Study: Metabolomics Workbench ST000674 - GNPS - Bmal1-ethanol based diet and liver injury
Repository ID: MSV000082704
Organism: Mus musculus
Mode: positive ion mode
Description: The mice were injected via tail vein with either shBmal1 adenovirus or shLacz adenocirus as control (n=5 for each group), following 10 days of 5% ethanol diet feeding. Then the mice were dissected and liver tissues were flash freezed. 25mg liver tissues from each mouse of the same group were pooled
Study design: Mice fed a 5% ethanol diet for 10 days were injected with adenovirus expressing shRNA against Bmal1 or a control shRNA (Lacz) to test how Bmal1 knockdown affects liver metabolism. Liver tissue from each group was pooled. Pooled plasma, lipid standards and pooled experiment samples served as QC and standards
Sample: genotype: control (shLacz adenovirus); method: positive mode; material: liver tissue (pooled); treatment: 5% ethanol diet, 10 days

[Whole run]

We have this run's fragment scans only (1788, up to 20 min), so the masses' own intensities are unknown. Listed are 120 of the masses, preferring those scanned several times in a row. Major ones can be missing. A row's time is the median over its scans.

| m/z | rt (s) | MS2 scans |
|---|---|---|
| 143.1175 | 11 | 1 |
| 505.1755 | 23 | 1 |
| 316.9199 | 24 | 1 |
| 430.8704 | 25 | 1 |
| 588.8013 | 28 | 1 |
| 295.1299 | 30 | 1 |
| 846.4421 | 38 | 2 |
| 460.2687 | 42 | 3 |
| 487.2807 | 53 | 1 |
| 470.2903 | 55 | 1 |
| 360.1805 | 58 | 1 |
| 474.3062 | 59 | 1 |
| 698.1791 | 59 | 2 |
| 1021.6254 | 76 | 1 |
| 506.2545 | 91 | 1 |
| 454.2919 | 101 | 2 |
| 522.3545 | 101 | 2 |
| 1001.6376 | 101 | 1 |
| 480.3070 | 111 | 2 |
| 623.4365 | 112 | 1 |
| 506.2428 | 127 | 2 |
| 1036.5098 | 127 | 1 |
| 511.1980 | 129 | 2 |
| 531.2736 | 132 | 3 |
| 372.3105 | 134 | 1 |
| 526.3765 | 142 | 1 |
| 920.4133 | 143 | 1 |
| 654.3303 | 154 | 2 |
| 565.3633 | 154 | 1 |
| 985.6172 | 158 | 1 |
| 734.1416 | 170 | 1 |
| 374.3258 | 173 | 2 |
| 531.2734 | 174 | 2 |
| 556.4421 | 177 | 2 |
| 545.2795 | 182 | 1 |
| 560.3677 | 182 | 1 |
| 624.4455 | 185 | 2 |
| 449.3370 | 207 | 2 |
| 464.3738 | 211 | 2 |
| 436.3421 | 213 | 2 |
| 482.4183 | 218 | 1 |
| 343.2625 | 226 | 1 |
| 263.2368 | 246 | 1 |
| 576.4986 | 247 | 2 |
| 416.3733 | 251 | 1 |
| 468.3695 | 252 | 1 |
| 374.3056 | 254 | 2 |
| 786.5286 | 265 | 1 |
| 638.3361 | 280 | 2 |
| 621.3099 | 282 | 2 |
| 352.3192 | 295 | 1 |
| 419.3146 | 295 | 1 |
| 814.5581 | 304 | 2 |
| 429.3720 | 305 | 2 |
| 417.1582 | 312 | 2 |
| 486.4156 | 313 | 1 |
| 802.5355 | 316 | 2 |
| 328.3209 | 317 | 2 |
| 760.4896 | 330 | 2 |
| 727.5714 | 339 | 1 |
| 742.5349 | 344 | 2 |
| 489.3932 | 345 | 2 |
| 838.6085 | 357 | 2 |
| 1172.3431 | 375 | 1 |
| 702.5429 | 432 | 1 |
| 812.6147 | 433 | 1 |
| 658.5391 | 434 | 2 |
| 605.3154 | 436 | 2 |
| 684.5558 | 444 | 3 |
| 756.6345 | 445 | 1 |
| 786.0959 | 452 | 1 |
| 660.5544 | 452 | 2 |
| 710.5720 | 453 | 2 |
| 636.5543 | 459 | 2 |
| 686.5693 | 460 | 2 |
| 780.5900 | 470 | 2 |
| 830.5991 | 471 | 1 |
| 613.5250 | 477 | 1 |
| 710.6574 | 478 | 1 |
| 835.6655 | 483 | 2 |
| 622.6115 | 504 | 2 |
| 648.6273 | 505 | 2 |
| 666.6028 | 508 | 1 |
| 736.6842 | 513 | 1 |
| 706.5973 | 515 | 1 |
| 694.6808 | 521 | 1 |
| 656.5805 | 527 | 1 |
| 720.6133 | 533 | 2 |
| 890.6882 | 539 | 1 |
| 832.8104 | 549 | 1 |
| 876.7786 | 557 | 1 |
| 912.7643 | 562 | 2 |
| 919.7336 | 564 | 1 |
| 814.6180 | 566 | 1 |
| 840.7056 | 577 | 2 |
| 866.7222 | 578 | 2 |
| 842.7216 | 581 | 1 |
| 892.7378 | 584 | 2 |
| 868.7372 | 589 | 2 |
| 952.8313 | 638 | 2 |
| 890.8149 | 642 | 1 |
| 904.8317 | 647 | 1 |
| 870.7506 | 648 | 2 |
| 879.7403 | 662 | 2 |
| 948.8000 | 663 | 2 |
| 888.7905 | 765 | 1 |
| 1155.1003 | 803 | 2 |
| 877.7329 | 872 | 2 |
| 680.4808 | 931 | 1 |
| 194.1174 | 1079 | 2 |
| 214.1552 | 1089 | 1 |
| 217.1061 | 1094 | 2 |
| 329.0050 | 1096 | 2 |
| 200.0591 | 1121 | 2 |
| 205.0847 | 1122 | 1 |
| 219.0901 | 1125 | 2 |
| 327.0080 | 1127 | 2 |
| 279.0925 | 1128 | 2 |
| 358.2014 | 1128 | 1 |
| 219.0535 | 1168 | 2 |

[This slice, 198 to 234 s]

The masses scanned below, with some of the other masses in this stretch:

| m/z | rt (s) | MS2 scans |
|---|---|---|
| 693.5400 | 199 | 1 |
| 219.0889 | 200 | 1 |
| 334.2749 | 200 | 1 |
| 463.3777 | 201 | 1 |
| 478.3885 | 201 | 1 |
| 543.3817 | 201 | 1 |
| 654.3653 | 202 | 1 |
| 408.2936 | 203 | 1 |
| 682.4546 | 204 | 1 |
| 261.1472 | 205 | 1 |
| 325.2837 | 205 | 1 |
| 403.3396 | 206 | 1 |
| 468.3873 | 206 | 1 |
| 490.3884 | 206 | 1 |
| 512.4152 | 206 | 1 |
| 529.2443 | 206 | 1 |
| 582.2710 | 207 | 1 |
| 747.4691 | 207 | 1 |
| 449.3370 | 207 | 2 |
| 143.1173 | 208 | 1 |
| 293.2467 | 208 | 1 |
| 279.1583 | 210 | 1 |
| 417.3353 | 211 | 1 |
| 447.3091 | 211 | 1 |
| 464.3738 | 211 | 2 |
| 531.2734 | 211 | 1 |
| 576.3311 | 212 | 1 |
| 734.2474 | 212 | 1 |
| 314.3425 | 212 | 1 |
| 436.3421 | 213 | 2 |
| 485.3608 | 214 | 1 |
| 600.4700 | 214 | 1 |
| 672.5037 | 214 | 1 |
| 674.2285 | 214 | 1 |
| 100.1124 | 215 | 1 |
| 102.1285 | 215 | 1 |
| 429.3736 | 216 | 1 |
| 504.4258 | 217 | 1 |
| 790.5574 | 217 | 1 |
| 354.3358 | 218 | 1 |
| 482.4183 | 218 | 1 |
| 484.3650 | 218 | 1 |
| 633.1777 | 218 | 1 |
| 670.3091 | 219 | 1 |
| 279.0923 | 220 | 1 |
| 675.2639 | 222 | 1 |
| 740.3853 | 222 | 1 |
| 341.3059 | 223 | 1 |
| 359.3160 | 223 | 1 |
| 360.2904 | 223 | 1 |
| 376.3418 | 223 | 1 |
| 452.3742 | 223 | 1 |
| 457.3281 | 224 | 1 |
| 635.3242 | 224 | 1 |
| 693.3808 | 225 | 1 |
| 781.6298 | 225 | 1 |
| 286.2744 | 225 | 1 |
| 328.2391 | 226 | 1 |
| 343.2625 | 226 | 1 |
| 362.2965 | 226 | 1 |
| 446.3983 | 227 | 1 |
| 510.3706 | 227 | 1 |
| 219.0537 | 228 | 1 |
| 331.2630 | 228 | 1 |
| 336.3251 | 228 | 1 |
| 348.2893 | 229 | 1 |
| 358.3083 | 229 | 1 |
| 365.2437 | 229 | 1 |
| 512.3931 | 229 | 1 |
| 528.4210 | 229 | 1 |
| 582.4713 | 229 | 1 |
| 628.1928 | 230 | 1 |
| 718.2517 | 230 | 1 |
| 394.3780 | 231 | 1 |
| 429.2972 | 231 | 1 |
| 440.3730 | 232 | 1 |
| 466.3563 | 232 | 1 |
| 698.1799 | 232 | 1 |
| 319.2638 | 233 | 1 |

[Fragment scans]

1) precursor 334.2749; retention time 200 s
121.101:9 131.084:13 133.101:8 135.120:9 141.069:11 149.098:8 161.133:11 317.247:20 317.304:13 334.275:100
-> Ion formula probably C21H36NO2+. This spectrum alone may not be enough to confirm it.

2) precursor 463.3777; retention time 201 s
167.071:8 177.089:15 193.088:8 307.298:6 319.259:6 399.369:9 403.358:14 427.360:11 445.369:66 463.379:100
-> Peaks explained: 445.369 C29H49O3+, 427.360 C29H47O2+, 403.358 C27H47O2+. C29H51O4+; most likely C29H50O4 as [M+H]+. No structure assigned. (p = 0.85).
Candidates for C29H50O4 [M+H]+, with the chance of each:
  0.12 CC1=C(C)C(=O)C2(CCC(C)(O)CCCC(C)CCCC(C)CCCC(C)C)OC2(C)C1=O
  0.11 Alpha-Tocospiro A, CC(=O)C1(O)C(C)=C(C)C(=O)C12CCC(C)(CCCC(C)CCCC(C)CCCC(C)C)O2
  0.11 CC1=C(CCC(C)(O)CCCC(C)CCCC(C)CCCC(C)C)C(=O)C2(C)OC2(C)C1=O
  0.05 CC(=O)C12OC(C)(CCCC(C)CCCC(C)CCCC(C)C)CCC1(O)C(=O)C(C)=C2C
  0.03 CC1=C2CCC(C)(CCCC(C)CCCC(C)CCCC(C)C)OC23OC3(C)C(C)(O)C1=O
  0.58 not listed

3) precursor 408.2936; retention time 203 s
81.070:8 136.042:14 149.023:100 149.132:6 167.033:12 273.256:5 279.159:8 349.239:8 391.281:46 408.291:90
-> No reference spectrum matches. No confident formula. Low-mass fragments fit 149.132 C11H17+, 81.070 C6H9+.

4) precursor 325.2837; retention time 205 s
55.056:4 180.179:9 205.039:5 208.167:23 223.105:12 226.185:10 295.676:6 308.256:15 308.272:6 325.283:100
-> Ion formula probably C19H37N2O2+. A better scan would help confirm this.

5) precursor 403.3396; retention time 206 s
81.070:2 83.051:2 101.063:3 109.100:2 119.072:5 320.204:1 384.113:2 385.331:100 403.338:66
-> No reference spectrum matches. Ranked ion formulas (unconfirmed): C23H47O5+, score 0.87. Top candidate: [M+H]+ of C23H46O5. Losses from the precursor: H2O to 385.331.

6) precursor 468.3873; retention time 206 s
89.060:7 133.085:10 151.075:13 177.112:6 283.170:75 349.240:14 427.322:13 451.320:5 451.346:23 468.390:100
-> The ion is C24H54NO7+. A better scan would help confirm this.

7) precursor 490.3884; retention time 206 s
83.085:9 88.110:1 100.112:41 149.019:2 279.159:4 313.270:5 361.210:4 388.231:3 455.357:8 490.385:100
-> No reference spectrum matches. Ranked ion formulas (unconfirmed): C30H52NO4+, score 0.48. Low-mass fragments fit 100.112 C6H14N+, 83.085 C6H11+.

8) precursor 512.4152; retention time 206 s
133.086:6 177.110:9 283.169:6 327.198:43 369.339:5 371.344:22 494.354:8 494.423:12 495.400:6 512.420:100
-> Fragments: 369.339 C23H45O3+, 133.086 C6H13O3+. C26H58NO8+; most likely C26H54O8 as [M+NH4]+. No structure assigned.

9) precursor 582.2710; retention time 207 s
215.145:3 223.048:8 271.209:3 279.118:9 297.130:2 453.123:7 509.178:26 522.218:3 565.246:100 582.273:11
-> Assigned product ions: 565.246 C29H43O7P2+, 453.123 C21H27O7P2+, 279.118 C22H15+. Ion formula probably C29H46NO7P2+. (p = 0.59)

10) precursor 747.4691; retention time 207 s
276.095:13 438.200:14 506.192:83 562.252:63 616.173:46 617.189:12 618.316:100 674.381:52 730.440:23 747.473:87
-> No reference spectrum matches. Ranked ion formulas (unconfirmed): C43H63N4O7+, score 0.15.

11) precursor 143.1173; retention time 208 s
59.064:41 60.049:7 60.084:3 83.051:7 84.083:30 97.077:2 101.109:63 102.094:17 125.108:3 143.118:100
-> Ion formula probably C7H15N2O+. This spectrum alone may not be enough to confirm it.

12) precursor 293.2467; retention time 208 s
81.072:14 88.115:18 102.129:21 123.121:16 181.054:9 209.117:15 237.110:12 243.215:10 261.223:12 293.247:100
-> Ion formula probably C19H33O2+.

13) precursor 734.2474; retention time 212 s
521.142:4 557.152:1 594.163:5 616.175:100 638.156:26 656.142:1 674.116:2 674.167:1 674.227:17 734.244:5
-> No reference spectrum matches. Ranked ion formulas (unconfirmed): C35H44NO14S+, score 0.14. Losses from the precursor: C2H4O2 to 674.227.

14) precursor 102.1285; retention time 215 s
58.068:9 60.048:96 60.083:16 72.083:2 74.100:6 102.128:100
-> Ion formula probably C6H16N+.

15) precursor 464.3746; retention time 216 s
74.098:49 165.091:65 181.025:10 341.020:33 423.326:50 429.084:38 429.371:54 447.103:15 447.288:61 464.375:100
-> Likely siloxane background ion. A better scan would help confirm this. (p = 0.89)

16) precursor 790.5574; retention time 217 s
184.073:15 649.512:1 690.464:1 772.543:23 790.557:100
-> Ion formula probably C42H81NO10P+.

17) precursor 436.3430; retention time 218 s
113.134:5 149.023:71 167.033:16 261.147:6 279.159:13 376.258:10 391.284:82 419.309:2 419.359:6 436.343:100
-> Peaks explained: 391.284 C24H39O4+, 167.033 C8H7O4+, 149.023 C8H5O3+. C26H46NO4+; most likely C26H42O4 as [M+NH4]+. No structure assigned. (p = 0.94) Class: Benzene and substituted derivatives.

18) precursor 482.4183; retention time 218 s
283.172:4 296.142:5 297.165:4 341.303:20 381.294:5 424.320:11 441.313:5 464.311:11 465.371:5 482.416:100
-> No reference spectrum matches. No confident formula.

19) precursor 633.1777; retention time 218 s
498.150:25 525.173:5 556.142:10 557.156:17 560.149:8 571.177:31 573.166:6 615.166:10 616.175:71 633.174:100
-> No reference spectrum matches. Ranked ion formulas (unconfirmed): C25H33N2O17+, score 0.13. Losses from the precursor: H2O to 615.166.

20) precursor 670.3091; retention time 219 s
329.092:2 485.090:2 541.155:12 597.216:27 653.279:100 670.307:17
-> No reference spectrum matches. Ranked ion formulas (unconfirmed): C32H48NO14+, score 0.17.

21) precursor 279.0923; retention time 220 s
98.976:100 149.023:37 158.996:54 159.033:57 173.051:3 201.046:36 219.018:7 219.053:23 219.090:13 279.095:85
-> The ion is C18H16OP+. Much of the strong signal is not assigned to this ion.

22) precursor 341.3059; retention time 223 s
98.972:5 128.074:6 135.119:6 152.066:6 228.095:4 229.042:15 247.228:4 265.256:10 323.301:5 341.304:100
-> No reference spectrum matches. No confident formula.

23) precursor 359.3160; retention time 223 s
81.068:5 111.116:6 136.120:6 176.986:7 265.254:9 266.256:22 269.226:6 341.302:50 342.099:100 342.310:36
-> The ion is C21H43O4+. A better scan would help confirm this.

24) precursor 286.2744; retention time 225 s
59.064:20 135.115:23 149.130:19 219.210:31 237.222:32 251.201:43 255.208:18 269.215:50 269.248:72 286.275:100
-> Peaks explained: 269.248 C17H33O2+, 237.222 C16H29O+, 219.210 C16H27+. Ion formula probably C17H36NO2+.

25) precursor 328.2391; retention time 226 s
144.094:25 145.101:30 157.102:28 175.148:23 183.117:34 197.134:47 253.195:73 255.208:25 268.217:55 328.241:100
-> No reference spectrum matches. No confident formula. Losses from the precursor: C2H4O2 to 268.217. Low-mass fragments fit 157.102 C12H13+, 145.101 C11H13+.

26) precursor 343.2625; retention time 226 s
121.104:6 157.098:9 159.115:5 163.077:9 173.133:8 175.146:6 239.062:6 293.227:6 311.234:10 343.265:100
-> Ion formula probably C23H35O2+.

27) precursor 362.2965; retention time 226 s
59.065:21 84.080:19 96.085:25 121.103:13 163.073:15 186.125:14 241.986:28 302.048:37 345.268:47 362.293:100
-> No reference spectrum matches. No confident formula. Low-mass fragments fit 84.080 C5H10N+. Often a marker: 84.080 (lysine or pipecolate immonium); isomers are possible.

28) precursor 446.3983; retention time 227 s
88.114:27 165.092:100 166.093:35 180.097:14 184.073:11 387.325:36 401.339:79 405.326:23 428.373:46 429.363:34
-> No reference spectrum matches. No confident formula. Losses from the precursor: C3H9N to 387.325.

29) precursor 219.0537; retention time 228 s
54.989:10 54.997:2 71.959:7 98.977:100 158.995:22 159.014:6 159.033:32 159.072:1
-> Likely metal adduct ion. (p = 0.60)

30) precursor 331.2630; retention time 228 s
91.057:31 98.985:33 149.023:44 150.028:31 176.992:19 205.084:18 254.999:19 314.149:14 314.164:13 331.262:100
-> Ion formula probably C22H35O2+. This ion alone may not settle the call. Much of the strong signal is not assigned to this ion.

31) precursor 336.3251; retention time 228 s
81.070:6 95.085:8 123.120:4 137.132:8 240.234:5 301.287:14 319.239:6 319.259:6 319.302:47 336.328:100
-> Fragments: 319.302 C22H39O+, 137.132 C10H17+, 95.085 C7H11+, 81.070 C6H9+. Ion formula probably C22H42NO+. (p = 0.80)

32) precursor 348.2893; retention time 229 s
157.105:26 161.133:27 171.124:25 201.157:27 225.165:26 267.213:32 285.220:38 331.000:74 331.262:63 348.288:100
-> Ion formula probably C22H38NO2+. A better scan would help confirm this. Much of the strong signal is not assigned to this ion.

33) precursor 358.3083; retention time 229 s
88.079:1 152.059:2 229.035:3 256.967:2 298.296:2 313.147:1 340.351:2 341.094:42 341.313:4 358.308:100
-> Ion formula probably C22H41NNaO+. This ion alone may not settle the call.

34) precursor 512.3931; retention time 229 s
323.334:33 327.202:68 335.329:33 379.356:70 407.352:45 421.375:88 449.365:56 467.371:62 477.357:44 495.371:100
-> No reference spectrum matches. No confident formula. Losses from the precursor: H2O + NH3 to 477.357, CH3NO to 467.371.

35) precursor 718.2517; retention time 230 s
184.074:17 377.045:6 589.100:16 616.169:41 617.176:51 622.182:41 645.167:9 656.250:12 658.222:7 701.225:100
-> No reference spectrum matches. No confident formula. Losses from the precursor: NH3 to 701.225.

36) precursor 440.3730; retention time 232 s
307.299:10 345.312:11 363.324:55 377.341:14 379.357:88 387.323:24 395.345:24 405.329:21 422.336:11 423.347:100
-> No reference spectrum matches. Ranked ion formulas (unconfirmed): C26H50NO4+, score 0.88. Assuming C26H50NO4+: fragment formulas: 423.347 C26H47O4+, 379.357 C25H47O2+. Losses from the precursor: NH3 to 423.347.

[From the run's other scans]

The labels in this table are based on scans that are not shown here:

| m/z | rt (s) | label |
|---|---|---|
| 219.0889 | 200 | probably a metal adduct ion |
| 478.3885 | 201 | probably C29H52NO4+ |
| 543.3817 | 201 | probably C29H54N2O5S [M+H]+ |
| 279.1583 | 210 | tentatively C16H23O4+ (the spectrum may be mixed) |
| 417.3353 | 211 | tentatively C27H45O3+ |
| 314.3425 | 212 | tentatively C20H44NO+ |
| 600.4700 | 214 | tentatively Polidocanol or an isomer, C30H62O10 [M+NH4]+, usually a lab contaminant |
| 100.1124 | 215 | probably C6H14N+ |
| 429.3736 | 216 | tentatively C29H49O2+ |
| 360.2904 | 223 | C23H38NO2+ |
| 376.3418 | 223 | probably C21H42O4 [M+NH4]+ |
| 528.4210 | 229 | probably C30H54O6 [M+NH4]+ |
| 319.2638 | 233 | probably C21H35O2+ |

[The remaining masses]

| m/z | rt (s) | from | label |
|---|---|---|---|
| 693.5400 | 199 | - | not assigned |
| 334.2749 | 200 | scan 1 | tentatively C21H36NO2+ |
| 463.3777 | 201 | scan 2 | probably C29H50O4 [M+H]+ |
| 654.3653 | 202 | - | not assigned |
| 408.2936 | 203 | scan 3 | not assigned |
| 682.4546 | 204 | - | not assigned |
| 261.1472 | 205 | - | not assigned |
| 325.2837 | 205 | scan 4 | tentatively C19H37N2O2+ |
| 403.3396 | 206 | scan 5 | not assigned |
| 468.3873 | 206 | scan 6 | probably C24H54NO7+ |
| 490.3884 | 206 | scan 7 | not assigned |
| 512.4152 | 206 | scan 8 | probably C26H54O8 [M+NH4]+ |
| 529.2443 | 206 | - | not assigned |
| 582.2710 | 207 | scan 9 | tentatively C29H46NO7P2+ |
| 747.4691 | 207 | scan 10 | not assigned |
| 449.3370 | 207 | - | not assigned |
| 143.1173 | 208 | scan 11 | tentatively C7H15N2O+ |
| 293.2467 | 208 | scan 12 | tentatively C19H33O2+ |
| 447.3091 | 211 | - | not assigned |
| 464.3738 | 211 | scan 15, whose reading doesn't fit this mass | not assigned |
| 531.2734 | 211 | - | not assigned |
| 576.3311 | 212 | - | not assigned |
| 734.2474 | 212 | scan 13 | not assigned |
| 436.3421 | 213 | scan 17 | probably C26H42O4 [M+NH4]+ |
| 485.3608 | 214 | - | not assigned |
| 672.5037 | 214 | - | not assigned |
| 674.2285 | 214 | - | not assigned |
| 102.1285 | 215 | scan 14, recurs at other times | tentatively C6H16N+ (perhaps background, or a peak's tail) |
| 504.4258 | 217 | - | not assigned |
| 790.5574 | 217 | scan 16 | tentatively C42H81NO10P+ |
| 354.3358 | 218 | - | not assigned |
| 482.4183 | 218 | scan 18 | not assigned |
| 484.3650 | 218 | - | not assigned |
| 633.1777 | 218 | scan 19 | not assigned |
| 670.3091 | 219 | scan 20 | not assigned |
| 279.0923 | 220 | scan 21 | probably C18H16OP+ (the spectrum may be mixed) |
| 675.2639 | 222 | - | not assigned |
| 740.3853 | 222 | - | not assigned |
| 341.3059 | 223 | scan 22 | not assigned |
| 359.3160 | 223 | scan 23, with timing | probably [M+H]+ of the molecule that gives 376.3418 (C21H42O4) |
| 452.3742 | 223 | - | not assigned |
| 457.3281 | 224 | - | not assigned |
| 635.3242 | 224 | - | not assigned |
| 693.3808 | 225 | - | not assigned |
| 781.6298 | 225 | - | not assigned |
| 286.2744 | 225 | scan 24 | tentatively C17H36NO2+ |
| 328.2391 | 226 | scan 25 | not assigned |
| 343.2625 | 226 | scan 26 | tentatively C23H35O2+ |
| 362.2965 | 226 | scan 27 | not assigned |
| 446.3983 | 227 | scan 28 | not assigned |
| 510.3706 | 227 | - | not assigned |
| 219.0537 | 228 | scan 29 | probably a metal adduct ion |
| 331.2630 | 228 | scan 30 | tentatively C22H35O2+ (the spectrum may be mixed) |
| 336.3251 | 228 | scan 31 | tentatively C22H42NO+ |
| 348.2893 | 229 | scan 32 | tentatively C22H38NO2+ (the spectrum may be mixed) |
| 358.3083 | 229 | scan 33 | tentatively C22H41NNaO+ |
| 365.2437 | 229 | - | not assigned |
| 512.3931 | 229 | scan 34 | not assigned |
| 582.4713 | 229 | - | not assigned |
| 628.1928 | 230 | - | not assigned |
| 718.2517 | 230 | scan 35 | not assigned |
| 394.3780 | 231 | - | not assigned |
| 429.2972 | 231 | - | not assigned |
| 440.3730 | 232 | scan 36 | not assigned |
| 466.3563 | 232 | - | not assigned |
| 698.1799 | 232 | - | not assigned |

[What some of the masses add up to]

- At 223 s, 2 masses probably come from one molecule, C21H42O4: 376.3418 [M+NH4]+ and 359.3160 [M+H]+.